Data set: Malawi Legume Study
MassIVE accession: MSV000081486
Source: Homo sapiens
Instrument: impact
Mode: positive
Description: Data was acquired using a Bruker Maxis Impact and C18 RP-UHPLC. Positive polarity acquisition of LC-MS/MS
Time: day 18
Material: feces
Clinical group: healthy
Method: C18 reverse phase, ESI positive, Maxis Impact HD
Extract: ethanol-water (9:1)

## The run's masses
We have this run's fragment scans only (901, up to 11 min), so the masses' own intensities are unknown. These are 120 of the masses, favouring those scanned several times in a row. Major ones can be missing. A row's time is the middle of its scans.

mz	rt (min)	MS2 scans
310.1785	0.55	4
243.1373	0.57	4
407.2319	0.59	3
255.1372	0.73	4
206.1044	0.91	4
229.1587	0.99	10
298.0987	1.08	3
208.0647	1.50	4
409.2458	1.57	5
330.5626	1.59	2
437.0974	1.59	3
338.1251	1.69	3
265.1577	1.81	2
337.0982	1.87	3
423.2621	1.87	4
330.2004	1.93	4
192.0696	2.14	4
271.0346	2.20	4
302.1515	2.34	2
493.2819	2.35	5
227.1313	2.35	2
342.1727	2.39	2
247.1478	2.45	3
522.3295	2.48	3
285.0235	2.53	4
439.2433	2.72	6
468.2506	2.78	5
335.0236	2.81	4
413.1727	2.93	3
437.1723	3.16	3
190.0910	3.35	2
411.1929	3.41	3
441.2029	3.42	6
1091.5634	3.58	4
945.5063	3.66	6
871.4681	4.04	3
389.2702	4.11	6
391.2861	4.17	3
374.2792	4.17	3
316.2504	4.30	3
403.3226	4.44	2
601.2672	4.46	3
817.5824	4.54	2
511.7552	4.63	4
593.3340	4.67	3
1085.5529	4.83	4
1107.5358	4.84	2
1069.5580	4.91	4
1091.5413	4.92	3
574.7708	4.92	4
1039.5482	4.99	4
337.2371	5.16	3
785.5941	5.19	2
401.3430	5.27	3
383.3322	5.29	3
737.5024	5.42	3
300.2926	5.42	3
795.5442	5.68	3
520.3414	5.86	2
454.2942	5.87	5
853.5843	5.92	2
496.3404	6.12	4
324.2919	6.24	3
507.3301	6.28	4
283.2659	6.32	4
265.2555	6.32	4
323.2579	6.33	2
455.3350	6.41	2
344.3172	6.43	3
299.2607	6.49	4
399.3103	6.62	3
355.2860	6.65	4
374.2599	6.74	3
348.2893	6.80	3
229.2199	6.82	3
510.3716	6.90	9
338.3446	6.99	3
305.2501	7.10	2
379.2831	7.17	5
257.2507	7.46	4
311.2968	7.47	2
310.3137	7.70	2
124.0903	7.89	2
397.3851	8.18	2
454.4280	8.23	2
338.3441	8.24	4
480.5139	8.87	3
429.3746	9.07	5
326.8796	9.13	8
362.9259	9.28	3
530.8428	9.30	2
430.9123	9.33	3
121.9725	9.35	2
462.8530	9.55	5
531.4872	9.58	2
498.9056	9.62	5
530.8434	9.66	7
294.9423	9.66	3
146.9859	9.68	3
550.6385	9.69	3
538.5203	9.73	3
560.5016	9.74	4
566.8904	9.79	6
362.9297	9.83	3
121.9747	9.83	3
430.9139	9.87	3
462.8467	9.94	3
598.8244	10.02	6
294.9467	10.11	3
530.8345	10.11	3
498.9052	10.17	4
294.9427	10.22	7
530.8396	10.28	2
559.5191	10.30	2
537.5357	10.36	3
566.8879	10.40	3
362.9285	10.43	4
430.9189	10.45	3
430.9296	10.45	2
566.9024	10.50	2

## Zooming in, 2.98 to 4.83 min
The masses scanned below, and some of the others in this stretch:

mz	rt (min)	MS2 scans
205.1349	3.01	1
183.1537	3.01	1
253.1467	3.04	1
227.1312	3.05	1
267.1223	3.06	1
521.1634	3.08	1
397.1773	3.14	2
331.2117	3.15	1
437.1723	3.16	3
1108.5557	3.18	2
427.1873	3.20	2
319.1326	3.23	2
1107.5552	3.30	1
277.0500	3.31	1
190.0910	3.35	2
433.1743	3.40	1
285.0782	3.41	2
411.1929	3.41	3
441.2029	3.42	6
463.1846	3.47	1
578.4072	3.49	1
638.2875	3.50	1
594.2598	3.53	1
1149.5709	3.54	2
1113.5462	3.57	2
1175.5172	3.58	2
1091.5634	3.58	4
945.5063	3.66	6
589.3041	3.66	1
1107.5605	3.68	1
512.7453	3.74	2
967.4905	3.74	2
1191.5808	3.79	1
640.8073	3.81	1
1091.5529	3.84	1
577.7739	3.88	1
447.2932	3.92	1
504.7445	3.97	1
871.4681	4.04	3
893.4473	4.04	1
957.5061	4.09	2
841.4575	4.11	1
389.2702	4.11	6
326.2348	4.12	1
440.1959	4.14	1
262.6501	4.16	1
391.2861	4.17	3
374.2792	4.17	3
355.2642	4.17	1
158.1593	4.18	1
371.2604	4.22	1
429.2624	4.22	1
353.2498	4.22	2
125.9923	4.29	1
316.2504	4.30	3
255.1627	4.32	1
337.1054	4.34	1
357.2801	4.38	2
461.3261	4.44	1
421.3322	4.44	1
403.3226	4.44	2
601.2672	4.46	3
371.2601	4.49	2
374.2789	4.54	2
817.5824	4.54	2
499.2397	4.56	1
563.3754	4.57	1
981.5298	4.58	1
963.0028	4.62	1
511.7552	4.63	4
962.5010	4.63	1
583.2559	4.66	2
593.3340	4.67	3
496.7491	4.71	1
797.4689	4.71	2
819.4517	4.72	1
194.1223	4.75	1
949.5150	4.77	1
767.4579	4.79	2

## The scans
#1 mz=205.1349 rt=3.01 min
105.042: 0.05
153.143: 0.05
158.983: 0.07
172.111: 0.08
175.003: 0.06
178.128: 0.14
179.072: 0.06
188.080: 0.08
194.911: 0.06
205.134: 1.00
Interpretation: Tentative composition C12H17N2O+. This scan alone may not settle the call.

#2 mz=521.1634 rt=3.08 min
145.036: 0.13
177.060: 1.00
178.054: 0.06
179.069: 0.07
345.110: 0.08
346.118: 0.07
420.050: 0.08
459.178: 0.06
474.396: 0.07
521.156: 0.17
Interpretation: Tentative composition C24H29N2O9S+. This scan alone may not settle the call. (p = 0.77).
Assigned peaks:
- m/z 178.054 C6H12NO3S+
- m/z 179.069 C10H11O3+
- m/z 459.178 C23H27N2O8+ (CH2OS lost)
- m/z 521.156 C24H29N2O9S+ (precursor)

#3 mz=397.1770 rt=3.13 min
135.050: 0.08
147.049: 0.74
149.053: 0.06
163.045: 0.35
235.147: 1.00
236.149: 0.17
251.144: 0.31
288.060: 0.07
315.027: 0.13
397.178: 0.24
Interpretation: C22H25N2O5+; most likely C22H24N2O5 as [M+H]+. No structure assigned.

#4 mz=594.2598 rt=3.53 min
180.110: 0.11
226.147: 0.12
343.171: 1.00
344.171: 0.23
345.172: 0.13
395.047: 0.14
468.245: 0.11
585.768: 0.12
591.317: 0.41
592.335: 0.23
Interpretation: The ion is C33H37N3NaO6+. Another ion of the same compound would help confirm this. (p = 0.94).
Assigned peaks:
- m/z 180.110 C7H15N3NaO+
- m/z 343.171 C24H23O2+

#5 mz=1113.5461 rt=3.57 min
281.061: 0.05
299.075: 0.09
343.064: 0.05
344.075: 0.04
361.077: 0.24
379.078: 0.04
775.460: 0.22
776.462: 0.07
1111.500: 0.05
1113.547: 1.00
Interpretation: Tentative composition C53H86NaO23+. (p = 0.73). Class: Prenol lipids.
Candidates for C53H86O23 [M+Na]+, with the chance of each:
- Kudzusaponin SA3, CC1OC(OC2C(OC3C(OC4CCC5(C)C(CCC6(C)C5CC=C5C7CC(C)(C)C(O)C(OC8OCC(O)C(O)C8O)C7(C)CCC56C)C4(C)CO)OC(C(=O)O)C(O)C3O)OC(CO)C(O)C2O)C(O)C(O)C1O (14%)
- CC1OC(OC2C(OC3C(OC4CCC5(C)C(CCC6(C)C5CC=C5C7CC(C)(C)C(OC8OCC(O)C(O)C8O)C(O)C7(C)CCC56C)C4(C)CO)OC(C(=O)O)C(O)C3O)OC(CO)C(O)C2O)C(O)C(O)C1O (6%)
- CC1(C)CC2C3=CCC4C5(C)CCC(OC6OC(C(=O)O)C(O)C(O)C6OC6OC(CO)C(O)C(O)C6OC6OC(CO)C(O)C(O)C6O)C(C)(CO)C5CCC4(C)C3(C)CCC2(C)CC1OC1OCC(O)C(O)C1O (5%)
- Araliasaponin III, CC1(C)CCC2(C(=O)OC3OC(CO)C(O)C(O)C3O)C(O)CC3(C)C(=CCC4C5(C)CCC(OC6OCC(O)C(OC7OC(CO)C(O)C(OC8OC(CO)C(O)C(O)C8O)C7O)C6O)C(C)(C)C5CCC43C)C2C1 (4%)
- other (71%)

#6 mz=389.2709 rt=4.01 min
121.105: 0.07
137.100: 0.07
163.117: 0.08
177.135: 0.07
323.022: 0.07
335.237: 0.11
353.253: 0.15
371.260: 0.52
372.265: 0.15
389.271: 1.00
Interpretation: Tentative composition C24H37O4+.

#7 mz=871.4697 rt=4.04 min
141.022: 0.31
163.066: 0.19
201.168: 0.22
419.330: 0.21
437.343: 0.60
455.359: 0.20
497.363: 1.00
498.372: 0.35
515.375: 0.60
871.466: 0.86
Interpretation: Tentative composition C44H71O17+. This scan alone may not settle the call. (p = 0.79).
Assigned peaks:
- m/z 419.330 C30H43O+
- m/z 437.343 C30H45O2+
- m/z 497.363 C32H49O4+
- m/z 515.375 C32H51O5+
- m/z 871.466 C44H71O17+ (precursor)

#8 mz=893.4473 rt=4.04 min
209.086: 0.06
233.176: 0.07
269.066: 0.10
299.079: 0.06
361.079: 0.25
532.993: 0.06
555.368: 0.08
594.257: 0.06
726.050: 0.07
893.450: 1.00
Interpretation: Tentative composition C44H70NaO17+.

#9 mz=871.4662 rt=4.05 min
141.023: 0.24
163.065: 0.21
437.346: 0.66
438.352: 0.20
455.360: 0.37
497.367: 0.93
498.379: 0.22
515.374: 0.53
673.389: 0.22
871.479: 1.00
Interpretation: Tentative composition C44H71O17+.

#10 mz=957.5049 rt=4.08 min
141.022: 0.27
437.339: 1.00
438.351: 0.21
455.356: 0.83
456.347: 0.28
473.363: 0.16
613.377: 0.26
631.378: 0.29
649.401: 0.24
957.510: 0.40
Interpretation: C48H77O19+; most likely C48H76O19 as [M+H]+. No structure assigned. (p = 0.82).
Assigned peaks:
- m/z 437.339 C30H45O2+
- m/z 455.356 C30H47O3+
- m/z 473.363 C30H49O4+
- m/z 649.401 C29H61O15+
- m/z 957.510 C48H77O19+ (precursor)
Candidates, with the chance of each:
- CC1OC(OC2C(OC3C(OC4CCC5(C)C(CCC6(C)C5CC=C5C7CC(C)(CO)C(O)C(O)C7(C)CCC56C)C4(C)CO)OC(C(=O)O)C(O)C3O)OC(CO)C(O)C2O)C(O)C(O)C1O as [M+H-H2O]+ (8%)
- CC1OC(OC2C(OC3C(OC4CCC5(C)C(CCC6(C)C5CC=C5C7CC(C)(C)CC(O)C7(C)CC(=O)C56C)C4(C)CO)OC(C(=O)O)C(O)C3O)OC(CO)C(O)C2O)C(O)C(O)C1O as [M+H]+ (7%)
- CC1OC(OC2C(OC3C(OC4CCC5(C)C(CCC6(C)C5C(=O)C=C5C7CC(C)(C)CC(O)C7(C)CCC56C)C4(C)CO)OC(C(=O)O)C(O)C3O)OC(CO)C(O)C2O)C(O)C(O)C1O as [M+H]+ (7%)
- other (78%)

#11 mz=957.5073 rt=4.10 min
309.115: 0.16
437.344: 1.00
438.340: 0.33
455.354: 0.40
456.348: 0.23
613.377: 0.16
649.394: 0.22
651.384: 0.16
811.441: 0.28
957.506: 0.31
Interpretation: Tentative composition C48H77O19+. (p = 0.83).
Assigned peaks:
- m/z 455.354 C30H47O3+
- m/z 649.394 C36H57O10+
- m/z 651.384 C28H59O16+
- m/z 811.441 C42H67O15+
- m/z 957.506 C48H77O19+ (precursor)
Candidates for C48H76O19 [M+H]+, with the chance of each:
- CC1OC(OC2C(OC3C(OC4CCC5(C)C(CCC6(C)C5C(=O)C=C5C7CC(C)(C)CC(O)C7(C)CCC56C)C4(C)CO)OC(C(=O)O)C(O)C3O)OC(CO)C(O)C2O)C(O)C(O)C1O (7%)
- CC1OC(OC2C(OC3CCC4(C)C(CCC5(C)C4CC=C4C6CC(C)(C)CCC6(C(=O)OC6OC(CO)C(O)C(O)C6O)C(O)CC45C)C3(C)C)OC(C(=O)O)C(O)C2O)C(O)C(O)C1O (4%)
- CC1OC(OC2C(OC3C(OC4CCC5(C)C(CCC6(C)C5CC=C5C7CC(C)(C)CC(O)C7(C)C(=O)CC56CO)C4(C)C)OC(C(=O)O)C(O)C3O)OC(CO)C(O)C2O)C(O)C(O)C1O (4%)
- other (85%)

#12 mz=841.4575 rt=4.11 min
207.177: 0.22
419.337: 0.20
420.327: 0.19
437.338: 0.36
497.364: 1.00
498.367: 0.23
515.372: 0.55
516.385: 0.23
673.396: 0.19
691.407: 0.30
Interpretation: Tentative composition C43H69O16+. (p = 0.84).
Assigned peaks:
- m/z 419.337 C23H47O6+
- m/z 437.338 C30H45O2+
- m/z 497.364 C32H49O4+
- m/z 515.372 C32H51O5+

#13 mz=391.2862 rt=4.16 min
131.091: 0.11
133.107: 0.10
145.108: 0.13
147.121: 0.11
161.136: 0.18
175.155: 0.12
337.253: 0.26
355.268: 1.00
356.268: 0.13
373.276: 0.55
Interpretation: The ion is C24H39O4+.

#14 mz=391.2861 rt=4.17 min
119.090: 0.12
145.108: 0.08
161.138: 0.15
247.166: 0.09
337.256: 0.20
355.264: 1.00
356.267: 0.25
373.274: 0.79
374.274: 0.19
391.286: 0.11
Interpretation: The ion is C24H39O4+. This scan alone may not settle the call. (p = 0.98).
Assigned peaks:
- m/z 355.264 C24H35O2+ (2 H2O lost)
- m/z 373.274 C24H37O3+ (H2O lost)
- m/z 391.286 C24H39O4+ (precursor)

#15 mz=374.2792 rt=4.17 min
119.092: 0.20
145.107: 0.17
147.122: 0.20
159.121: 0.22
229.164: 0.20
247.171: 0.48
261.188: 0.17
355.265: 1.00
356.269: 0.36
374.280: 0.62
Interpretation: By mass alone: 145.107 C5H13N4O+.

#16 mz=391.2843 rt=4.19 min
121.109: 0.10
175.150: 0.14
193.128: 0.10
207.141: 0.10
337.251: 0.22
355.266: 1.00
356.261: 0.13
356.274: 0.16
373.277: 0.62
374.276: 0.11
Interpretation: The ion is C24H39O4+. (p = 1.00). Class: Steroids and steroid derivatives.
Assigned peaks:
- m/z 337.251 C24H33O+ (3 H2O lost)
- m/z 355.266 C24H35O2+ (2 H2O lost)
- m/z 373.277 C24H37O3+ (H2O lost)

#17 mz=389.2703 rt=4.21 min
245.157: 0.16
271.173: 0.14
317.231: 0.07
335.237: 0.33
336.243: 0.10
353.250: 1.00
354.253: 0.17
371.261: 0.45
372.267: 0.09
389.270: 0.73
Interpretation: [M+H-H2O]+ of C24H38O5; best candidate, uncertain: 7-Ketodeoxycholic acid, CC(CCC(=O)O)C1CCC2C3C(=O)CC4CC(O)CCC4(C)C3CC(O)C12C. (p = 0.70).
Assigned peaks:
- m/z 335.237 C24H31O+ (3 H2O lost)
- m/z 353.250 C24H33O2+ (2 H2O lost)
- m/z 371.261 C24H35O3+ (H2O lost)
- m/z 389.270 C24H37O4+ (precursor)
Candidates, with the chance of each:
- 7-Ketodeoxycholic acid, CC(CCC(=O)O)C1CCC2C3C(=O)CC4CC(O)CCC4(C)C3CC(O)C12C as [M+H-H2O]+ (70%)
- CC(CCC(=O)O)C1CCC2C3=CCC4CC(O)CCC4(C)C3=CC(O)C21C as [M+H]+ (4%)
- other (26%)

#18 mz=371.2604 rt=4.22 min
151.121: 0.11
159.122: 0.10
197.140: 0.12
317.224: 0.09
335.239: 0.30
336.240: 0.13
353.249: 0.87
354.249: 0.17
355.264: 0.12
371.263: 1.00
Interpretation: Precursor loses H2O to 353.249, 2 H2O to 335.239.

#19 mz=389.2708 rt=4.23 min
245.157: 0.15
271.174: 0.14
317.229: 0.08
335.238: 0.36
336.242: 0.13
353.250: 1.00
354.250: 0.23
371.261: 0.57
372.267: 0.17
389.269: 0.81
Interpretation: The ion is C24H37O4+. (p = 0.98). Class: Steroids and steroid derivatives. This scan alone may not settle the call.
Assigned peaks:
- m/z 317.229 C24H29+
- m/z 335.238 C24H31O+ (3 H2O lost)
- m/z 353.250 C24H33O2+ (2 H2O lost)
- m/z 371.261 C24H35O3+ (H2O lost)
- m/z 389.269 C24H37O4+ (precursor)
Candidates, with the chance of each:
- 3,12-Diketocholanic acid, CC(CCC(=O)O)C1CCC2C3CCC4CC(=O)CCC4(C)C3CC(=O)C12C as [M+H]+ (6%)
- CC(CCC(=O)O)C1CCC2C3C(O)C(O)C4CC(O)CCC4(C)C3CC(O)C12C as [M+H-2H2O]+ (3%)
- 7-Ketodeoxycholic acid, CC(CCC(=O)O)C1CCC2C3C(=O)CC4CC(O)CCC4(C)C3CC(O)C12C as [M+H-H2O]+ (3%)
- other (88%)

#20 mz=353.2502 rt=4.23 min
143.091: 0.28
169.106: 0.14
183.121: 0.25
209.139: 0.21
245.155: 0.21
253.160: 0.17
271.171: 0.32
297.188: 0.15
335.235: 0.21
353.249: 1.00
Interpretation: Tentative composition C24H33O2+. This scan alone may not settle the call.

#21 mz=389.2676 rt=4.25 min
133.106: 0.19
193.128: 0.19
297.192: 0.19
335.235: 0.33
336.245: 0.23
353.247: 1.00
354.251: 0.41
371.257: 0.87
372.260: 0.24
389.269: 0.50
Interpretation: The ion is C24H37O4+. (p = 0.99). Class: Steroids and steroid derivatives.
Assigned peaks:
- m/z 335.235 C24H31O+ (3 H2O lost)
- m/z 353.247 C24H33O2+ (2 H2O lost)
- m/z 371.257 C24H35O3+ (H2O lost)
- m/z 389.269 C24H37O4+ (precursor)
Candidates, with the chance of each:
- 3,12-Diketocholanic acid, CC(CCC(=O)O)C1CCC2C3CCC4CC(=O)CCC4(C)C3CC(=O)C12C as [M+H]+ (25%)
- 7-Ketodeoxycholic acid, CC(CCC(=O)O)C1CCC2C3C(=O)CC4CC(O)CCC4(C)C3CC(O)C12C as [M+H-H2O]+ (5%)
- 3beta-Hydroxy-11-oxo-5beta-chol-8-en-24-oic Acid, CC(CCC(=O)O)C1CCC2C3=C(C(=O)CC21C)C1(C)CCC(O)CC1CC3 as [M+H]+ (4%)
- other (66%)

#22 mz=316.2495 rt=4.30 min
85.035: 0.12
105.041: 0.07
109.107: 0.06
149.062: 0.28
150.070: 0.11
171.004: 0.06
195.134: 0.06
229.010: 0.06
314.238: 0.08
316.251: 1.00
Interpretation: The ion is C17H34NO4+. This scan alone may not settle the call.

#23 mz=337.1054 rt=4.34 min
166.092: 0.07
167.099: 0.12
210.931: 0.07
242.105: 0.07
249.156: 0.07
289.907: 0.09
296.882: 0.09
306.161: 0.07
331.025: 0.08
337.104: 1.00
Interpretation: The ion is C18H18NaO5+. Another ion of the same compound would help confirm this.

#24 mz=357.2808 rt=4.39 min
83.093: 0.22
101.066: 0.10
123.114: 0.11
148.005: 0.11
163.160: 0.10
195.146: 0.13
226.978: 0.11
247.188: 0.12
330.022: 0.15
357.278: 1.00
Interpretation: Tentative composition C24H37O2+. This scan alone may not settle the call.

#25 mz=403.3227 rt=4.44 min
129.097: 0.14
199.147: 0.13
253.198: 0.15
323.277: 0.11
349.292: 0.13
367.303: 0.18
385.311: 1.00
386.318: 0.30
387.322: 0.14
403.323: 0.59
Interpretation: Tentative composition C26H43O3+. (p = 0.61).
Assigned peaks:
- m/z 199.147 C15H19+
- m/z 349.292 C26H37+ (3 H2O lost)
- m/z 385.311 C26H41O2+ (H2O lost)
- m/z 403.323 C26H43O3+ (precursor)

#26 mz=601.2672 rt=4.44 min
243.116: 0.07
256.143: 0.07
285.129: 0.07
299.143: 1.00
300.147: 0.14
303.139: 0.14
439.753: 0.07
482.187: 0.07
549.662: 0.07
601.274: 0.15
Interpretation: C33H37N4O7+; most likely C33H36N4O7 as [M+H]+. No structure assigned. (p = 0.87). Class: Tetrapyrroles and derivatives. This scan alone may not settle the call.
Assigned peaks:
- m/z 243.116 C19H15+
- m/z 256.143 C15H18N3O+
- m/z 285.129 C21H17O+
- m/z 299.143 C22H19O+
- m/z 303.139 C21H19O2+
- m/z 482.187 C32H24N3O2+

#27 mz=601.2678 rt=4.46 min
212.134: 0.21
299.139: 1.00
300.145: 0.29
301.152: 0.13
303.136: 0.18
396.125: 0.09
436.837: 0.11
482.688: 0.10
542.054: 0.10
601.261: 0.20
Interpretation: Tentative composition C33H37N4O7+. This scan alone may not settle the call. (p = 0.74).
Assigned peaks:
- m/z 299.139 C17H19N2O3+
- m/z 300.145 C14H22NO6+
- m/z 396.125 C25H18NO4+
- m/z 601.261 C33H37N4O7+ (precursor)

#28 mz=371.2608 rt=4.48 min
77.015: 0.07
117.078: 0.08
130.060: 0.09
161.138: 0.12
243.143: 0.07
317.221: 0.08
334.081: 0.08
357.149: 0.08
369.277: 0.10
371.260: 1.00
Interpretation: Tentative composition C24H35O3+. This scan alone may not settle the call.

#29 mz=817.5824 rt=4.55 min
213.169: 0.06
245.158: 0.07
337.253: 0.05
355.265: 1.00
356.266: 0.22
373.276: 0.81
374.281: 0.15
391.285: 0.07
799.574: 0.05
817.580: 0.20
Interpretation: The ion is C48H81O10+. (p = 1.00). Class: Steroids and steroid derivatives.
Assigned peaks:
- m/z 337.253 C24H33O+
- m/z 355.265 C24H35O2+
- m/z 373.276 C24H37O3+
- m/z 391.285 C24H39O4+
- m/z 799.574 C48H79O9+ (H2O lost)
- m/z 817.580 C48H81O10+ (precursor)

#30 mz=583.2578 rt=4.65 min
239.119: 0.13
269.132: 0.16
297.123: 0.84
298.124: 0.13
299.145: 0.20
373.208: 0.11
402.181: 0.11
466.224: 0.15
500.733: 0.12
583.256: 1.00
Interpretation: Tentative composition C33H35N4O6+. (p = 0.86).
Assigned peaks:
- m/z 239.119 C15H15N2O+
- m/z 269.132 C21H17+
- m/z 297.123 C17H17N2O3+
- m/z 299.145 C22H19O+
- m/z 402.181 C24H24N3O3+
- m/z 466.224 C27H32NO6+
- m/z 583.256 C33H35N4O6+ (precursor)
Candidates for C33H34N4O6 [M+H]+, with the chance of each:
- C=Cc1c(C=C2NC(=O)C(CCC(=O)O)=C2C)[nH]c(C=c2[nH]c(=CC3=NC(=O)C(CCC(=O)O)=C3C)c(C)c2C=C)c1C (7%)
- C=CC1=C(C)C(=O)NC1=Cc1[nH]c(Cc2[nH]c3c(c2CCC(=O)O)C(C)C2=C(C=C)C(=O)NC2=C3)c(CCC(=O)O)c1C (4%)
- other (89%)

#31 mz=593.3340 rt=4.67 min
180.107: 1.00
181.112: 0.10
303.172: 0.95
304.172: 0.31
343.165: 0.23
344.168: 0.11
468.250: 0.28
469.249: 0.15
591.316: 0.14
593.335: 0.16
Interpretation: C33H45N4O6+; most likely C33H44N4O6 as [M+H]+. No structure assigned. (p = 0.95). Class: Tetrapyrroles and derivatives.
Assigned peaks:
- m/z 304.172 C21H22NO+
- m/z 343.165 C19H23N2O4+
- m/z 469.249 C30H33N2O3+
- m/z 593.335 C33H45N4O6+ (precursor)
Candidates for C33H44N4O6 [M+H]+, with the chance of each:
- Urobilinogen, CCC1=C(C)C(Cc2[nH]c(Cc3[nH]c(CC4NC(=O)C(C)=C4CC)c(C)c3CCC(=O)O)c(CCC(=O)O)c2C)NC1=O (47%)
- CCC1=C(C)C(Cc2[nH]c(Cc3[nH]c(CC4NC(=O)C(CC)=C4C)c(C)c3CCC(=O)O)c(CCC(=O)O)c2C)NC1=O (14%)
- other (39%)

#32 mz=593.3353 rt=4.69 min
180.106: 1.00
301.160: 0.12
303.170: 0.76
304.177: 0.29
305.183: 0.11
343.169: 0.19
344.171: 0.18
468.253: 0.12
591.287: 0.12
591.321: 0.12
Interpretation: C33H45N4O6+; most likely C33H44N4O6 as [M+H]+. No structure assigned. (p = 0.89). Class: Tetrapyrroles and derivatives.
Assigned peaks:
- m/z 301.160 C22H21O+
- m/z 303.170 C17H23N2O3+
- m/z 304.177 C14H26NO6+
- m/z 305.183 C12H25N4O5+
- m/z 343.169 C24H23O2+
Candidates for C33H44N4O6 [M+H]+, with the chance of each:
- Urobilinogen, CCC1=C(C)C(Cc2[nH]c(Cc3[nH]c(CC4NC(=O)C(C)=C4CC)c(C)c3CCC(=O)O)c(CCC(=O)O)c2C)NC1=O (47%)
- CCC1=C(C)C(Cc2[nH]c(Cc3[nH]c(CC4NC(=O)C(CC)=C4C)c(C)c3CCC(=O)O)c(CCC(=O)O)c2C)NC1=O (4%)
- CCC1=C(C)C(Cc2[nH]c(Cc3[nH]c(C=C4NC(=O)C(C)C4CC)c(C)c3CCC(=O)O)c(CCC(=O)O)c2C)NC1=O (3%)
- other (46%)

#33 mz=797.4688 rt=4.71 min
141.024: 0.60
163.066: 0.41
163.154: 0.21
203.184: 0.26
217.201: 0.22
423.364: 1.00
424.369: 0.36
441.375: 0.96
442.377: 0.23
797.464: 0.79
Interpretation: The ion is C42H69O14+. This scan alone may not settle the call.

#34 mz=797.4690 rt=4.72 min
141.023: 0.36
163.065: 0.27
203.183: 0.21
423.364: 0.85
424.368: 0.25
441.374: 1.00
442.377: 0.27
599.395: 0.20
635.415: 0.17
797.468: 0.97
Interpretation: [M+H]+ of C42H68O14; a weak lead is Soyasaponin III, CC1(C)CC(O)C2(C)CCC3(C)C(=CCC4C5(C)CCC(OC6OC(C(=O)O)C(O)C(O)C6OC6OC(CO)C(O)C(O)C6O)C(C)(CO)C5CCC43C)C2C1 or something close to it. This scan alone may not settle the call. (p = 0.51).
Assigned peaks:
- m/z 423.364 C30H47O+
- m/z 441.374 C30H49O2+
- m/z 599.395 C36H55O7+
- m/z 635.415 C36H59O9+
- m/z 797.468 C42H69O14+ (precursor)
Candidates for C42H68O14 [M+H]+, with the chance of each:
- Soyasaponin III, CC1(C)CC(O)C2(C)CCC3(C)C(=CCC4C5(C)CCC(OC6OC(C(=O)O)C(O)C(O)C6OC6OC(CO)C(O)C(O)C6O)C(C)(CO)C5CCC43C)C2C1 (33%)
- CC1(C)CC2C3=CCC4C5(C)CCC(OC6OC(C(=O)O)C(O)C(O)C6OC6OC(CO)C(O)C(O)C6O)C(C)(CO)C5CCC4(C)C3(C)CCC2(C)CC1O (9%)
- other (58%)

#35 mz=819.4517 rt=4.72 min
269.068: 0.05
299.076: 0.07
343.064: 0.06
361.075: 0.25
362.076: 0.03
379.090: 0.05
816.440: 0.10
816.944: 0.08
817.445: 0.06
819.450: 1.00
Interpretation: Elutes with scan 34, and together they fit one molecule, C42H68O14, as [M+H]+ there and [M+Na]+ here. The ion is then C42H68NaO14+.
Assigned peaks:
- m/z 379.090 C14H19O12+
- m/z 819.450 C42H68NaO14+ (precursor)
Candidates for C42H68O14 [M+Na]+, with the chance of each:
- Soyasaponin III, CC1(C)CC(O)C2(C)CCC3(C)C(=CCC4C5(C)CCC(OC6OC(C(=O)O)C(O)C(O)C6OC6OC(CO)C(O)C(O)C6O)C(C)(CO)C5CCC43C)C2C1 (34%)
- CC1(C)CC2C3=CCC4C5(C)CCC(OC6OC(C(=O)O)C(O)C(O)C6OC6OC(CO)C(O)C(O)C6O)C(C)(CO)C5CCC4(C)C3(C)CCC2(C)CC1O (7%)
- CC1(C)CCC2(CO)C(O)CC3(C)C(=CCC4C5(C)CCC(OC6OC(C(=O)O)C(O)C(O)C6OC6OC(CO)C(O)C(O)C6O)C(C)(C)C5CCC43C)C2C1 (6%)
- CC1(C)CCC2(C(=O)O)CCC3(C)C(CCC4C5(C)CCCC(C)(OC6OC(C(=O)O)C(O)C(O)C6OC6OC(CO)C(O)C(O)C6O)C5CCC43C)C2(C)C1 (4%)
- other (49%)

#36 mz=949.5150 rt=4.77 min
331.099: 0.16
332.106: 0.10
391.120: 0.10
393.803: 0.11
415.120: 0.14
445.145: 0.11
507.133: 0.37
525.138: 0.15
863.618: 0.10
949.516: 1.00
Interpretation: [M+Na]+ of C48H78O17; a weak lead is CC1OC(OC2C(OC3C(OC4CCC5(C)C(CCC6(C)C5CC=C5C7CC(C)(C)CC(O)C7(C)CCC56C)C4(C)C)OC(C(=O)O)C(O)C3O)OC(CO)C(O)C2O)C(O)C(O)C1O or something close to it. (p = 0.58).
Candidates for C48H78O17 [M+Na]+, with the chance of each:
- CC1OC(OC2C(OC3C(OC4CCC5(C)C(CCC6(C)C5CC=C5C7CC(C)(C)CC(O)C7(C)CCC56C)C4(C)C)OC(C(=O)O)C(O)C3O)OC(CO)C(O)C2O)C(O)C(O)C1O (20%)
- CC1OC(OC2C(OC(=O)C34CCC(C)(C)CC3C3=CCC5C6(C)CCC(OC7OC(CO)C(O)C(O)C7O)C(C)(C)C6CCC5(C)C3(C)CC4)OC(CO)C(O)C2O)C(O)C(O)C1O (4%)
- CC1OC(OC2C(CO)OC(OCC3OC(OC4CCC5(C)C(CCC6(C)C5CC=C5C7CC(C)(C)CCC7(C(=O)O)CCC56C)C4(C)C)C(O)C(O)C3O)C(O)C2O)C(O)C(O)C1O (4%)
- CC1OC(OC2C(O)C(CO)OC(OC3CCC4(C)C(CCC5(C)C4CC=C4C6CC(C)(C)CCC6(C(=O)OC6OC(CO)C(O)C(O)C6O)CCC45C)C3(C)C)C2O)C(O)C(O)C1O (3%)
- other (69%)

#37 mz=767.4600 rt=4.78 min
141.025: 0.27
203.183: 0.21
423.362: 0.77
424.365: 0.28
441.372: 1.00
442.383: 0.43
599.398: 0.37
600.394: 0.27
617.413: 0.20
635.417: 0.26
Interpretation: [M+H]+ of C41H66O13; a weak lead is Soyasaponin IV, CC1(C)CC(O)C2(C)CCC3(C)C(=CCC4C5(C)CCC(OC6OC(C(=O)O)C(O)C(O)C6OC6OCC(O)C(O)C6O)C(C)(CO)C5CCC43C)C2C1 or something close to it. (p = 0.54).
Assigned peaks:
- m/z 423.362 C30H47O+
- m/z 441.372 C30H49O2+
- m/z 617.413 C29H61O13+
- m/z 635.417 C36H59O9+
Candidates for C41H66O13 [M+H]+, with the chance of each:
- Soyasaponin IV, CC1(C)CC(O)C2(C)CCC3(C)C(=CCC4C5(C)CCC(OC6OC(C(=O)O)C(O)C(O)C6OC6OCC(O)C(O)C6O)C(C)(CO)C5CCC43C)C2C1 (16%)
- other (84%)

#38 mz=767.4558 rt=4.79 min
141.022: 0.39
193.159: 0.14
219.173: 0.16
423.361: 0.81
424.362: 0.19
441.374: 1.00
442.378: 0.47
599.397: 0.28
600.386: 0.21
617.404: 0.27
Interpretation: [M+H]+ of C41H66O13; a weak lead is Soyasaponin IV, CC1(C)CC(O)C2(C)CCC3(C)C(=CCC4C5(C)CCC(OC6OC(C(=O)O)C(O)C(O)C6OC6OCC(O)C(O)C6O)C(C)(CO)C5CCC43C)C2C1 or something close to it. (p = 0.53).
Assigned peaks:
- m/z 193.159 C13H21O+
- m/z 423.361 C30H47O+
- m/z 441.374 C30H49O2+
- m/z 617.404 C36H57O8+
Candidates for C41H66O13 [M+H]+, with the chance of each:
- Soyasaponin IV, CC1(C)CC(O)C2(C)CCC3(C)C(=CCC4C5(C)CCC(OC6OC(C(=O)O)C(O)C(O)C6OC6OCC(O)C(O)C6O)C(C)(CO)C5CCC43C)C2C1 (15%)
- other (85%)

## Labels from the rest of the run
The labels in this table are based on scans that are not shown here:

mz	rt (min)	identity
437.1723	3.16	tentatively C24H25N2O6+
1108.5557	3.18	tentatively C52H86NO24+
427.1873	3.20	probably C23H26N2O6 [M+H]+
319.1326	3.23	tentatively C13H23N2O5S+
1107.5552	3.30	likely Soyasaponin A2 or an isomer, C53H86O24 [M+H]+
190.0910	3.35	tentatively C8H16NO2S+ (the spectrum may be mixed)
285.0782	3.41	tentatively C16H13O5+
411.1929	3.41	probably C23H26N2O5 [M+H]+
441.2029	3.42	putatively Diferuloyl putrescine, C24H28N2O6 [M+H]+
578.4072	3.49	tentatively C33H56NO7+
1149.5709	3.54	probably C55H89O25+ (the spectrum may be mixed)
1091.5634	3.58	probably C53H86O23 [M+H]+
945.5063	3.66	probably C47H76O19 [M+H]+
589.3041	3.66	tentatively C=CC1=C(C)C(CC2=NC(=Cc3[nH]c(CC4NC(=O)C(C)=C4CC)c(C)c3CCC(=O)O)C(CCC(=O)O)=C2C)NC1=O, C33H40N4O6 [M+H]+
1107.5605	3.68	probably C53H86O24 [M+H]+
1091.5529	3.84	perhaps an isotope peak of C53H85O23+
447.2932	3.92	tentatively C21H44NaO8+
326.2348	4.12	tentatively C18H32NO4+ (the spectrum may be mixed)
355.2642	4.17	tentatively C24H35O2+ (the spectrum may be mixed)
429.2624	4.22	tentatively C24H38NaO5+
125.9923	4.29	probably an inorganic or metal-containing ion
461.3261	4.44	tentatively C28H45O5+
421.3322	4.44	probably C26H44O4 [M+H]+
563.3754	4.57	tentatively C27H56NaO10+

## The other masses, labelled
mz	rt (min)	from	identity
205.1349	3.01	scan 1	tentatively C12H17N2O+
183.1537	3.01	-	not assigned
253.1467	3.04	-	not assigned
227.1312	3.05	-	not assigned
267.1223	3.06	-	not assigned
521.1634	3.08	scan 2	tentatively C24H29N2O9S+
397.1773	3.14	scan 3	probably C22H24N2O5 [M+H]+
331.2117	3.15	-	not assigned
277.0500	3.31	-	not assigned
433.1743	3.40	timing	probably [M+Na]+ of the molecule that gives 411.1929 (C23H26N2O5)
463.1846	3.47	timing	probably [M+Na]+ of the molecule that gives 441.2029 (putatively Diferuloyl putrescine)
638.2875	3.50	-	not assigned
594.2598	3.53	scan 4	probably C33H37N3NaO6+
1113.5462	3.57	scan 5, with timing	probably [M+Na]+ of the molecule that gives 1091.5634 (C53H86O23)
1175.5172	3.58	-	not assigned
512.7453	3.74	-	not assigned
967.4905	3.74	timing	probably [M+Na]+ of the molecule that gives 945.5063 (C47H76O19)
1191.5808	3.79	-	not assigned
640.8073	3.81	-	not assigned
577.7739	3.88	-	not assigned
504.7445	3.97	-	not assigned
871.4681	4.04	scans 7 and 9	tentatively C44H71O17+
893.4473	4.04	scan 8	tentatively C44H70NaO17+
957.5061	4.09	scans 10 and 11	probably C48H76O19 [M+H]+
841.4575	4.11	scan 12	tentatively C43H69O16+
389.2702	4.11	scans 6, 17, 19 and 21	tentatively 7-Ketodeoxycholic acid, C24H38O5 [M+H-H2O]+
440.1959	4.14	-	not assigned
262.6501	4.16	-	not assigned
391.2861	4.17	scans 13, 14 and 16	probably C24H39O4+
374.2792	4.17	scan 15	not assigned
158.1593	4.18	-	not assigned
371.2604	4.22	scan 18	not assigned
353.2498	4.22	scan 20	tentatively C24H33O2+
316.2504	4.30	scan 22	probably C17H34NO4+
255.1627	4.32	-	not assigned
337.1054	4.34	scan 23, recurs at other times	probably C18H18NaO5+ (perhaps background, or a peak's tail)
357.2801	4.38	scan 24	tentatively C24H37O2+
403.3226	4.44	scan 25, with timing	probably [M+H-H2O]+ of the molecule that gives 421.3322 (C26H44O4)
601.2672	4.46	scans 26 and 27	probably C33H36N4O7 [M+H]+
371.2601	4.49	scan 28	tentatively C24H35O3+
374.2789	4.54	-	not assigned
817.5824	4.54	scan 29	C48H81O10+
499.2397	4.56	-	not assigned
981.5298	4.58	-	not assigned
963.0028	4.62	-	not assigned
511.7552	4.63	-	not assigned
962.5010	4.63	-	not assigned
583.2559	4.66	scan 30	tentatively C33H35N4O6+
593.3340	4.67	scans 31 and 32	probably C33H44N4O6 [M+H]+
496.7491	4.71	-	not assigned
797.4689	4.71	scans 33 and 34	tentatively Soyasaponin III or an isomer, C42H68O14 [M+H]+
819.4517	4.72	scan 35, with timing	probably [M+Na]+ of the molecule that gives 797.4689 (tentatively Soyasaponin III or an isomer)
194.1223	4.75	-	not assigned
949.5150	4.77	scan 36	tentatively CC1OC(OC2C(OC3C(OC4CCC5(C)C(CCC6(C)C5CC=C5C7CC(C)(C)CC(O)C7(C)CCC56C)C4(C)C)OC(C(=O)O)C(O)C3O)OC(CO)C(O)C2O)C(O)C(O)C1O or an isomer, C48H78O17 [M+Na]+
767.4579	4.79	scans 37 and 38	tentatively Soyasaponin IV or an isomer, C41H66O13 [M+H]+

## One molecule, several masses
- At 3.41 min, 2 masses probably come from one molecule, C23H26N2O5: 411.1929 [M+H]+ and 433.1743 [M+Na]+.
- At 3.42 min, 2 masses probably come from one molecule, putatively Diferuloyl putrescine (C24H28N2O6): 441.2029 [M+H]+ and 463.1846 [M+Na]+.
- At 3.58 min, 2 masses probably come from one molecule, C53H86O23: 1091.5634 [M+H]+ and 1113.5462 [M+Na]+.
- At 3.66 min, 2 masses probably come from one molecule, C47H76O19: 945.5063 [M+H]+ and 967.4905 [M+Na]+.
- At 4.44 min, 2 masses probably come from one molecule, C26H44O4: 421.3322 [M+H]+ and 403.3226 [M+H-H2O]+.
- At 4.71 min, 2 masses probably come from one molecule, tentatively Soyasaponin III or an isomer (C42H68O14): 797.4689 [M+H]+ and 819.4517 [M+Na]+.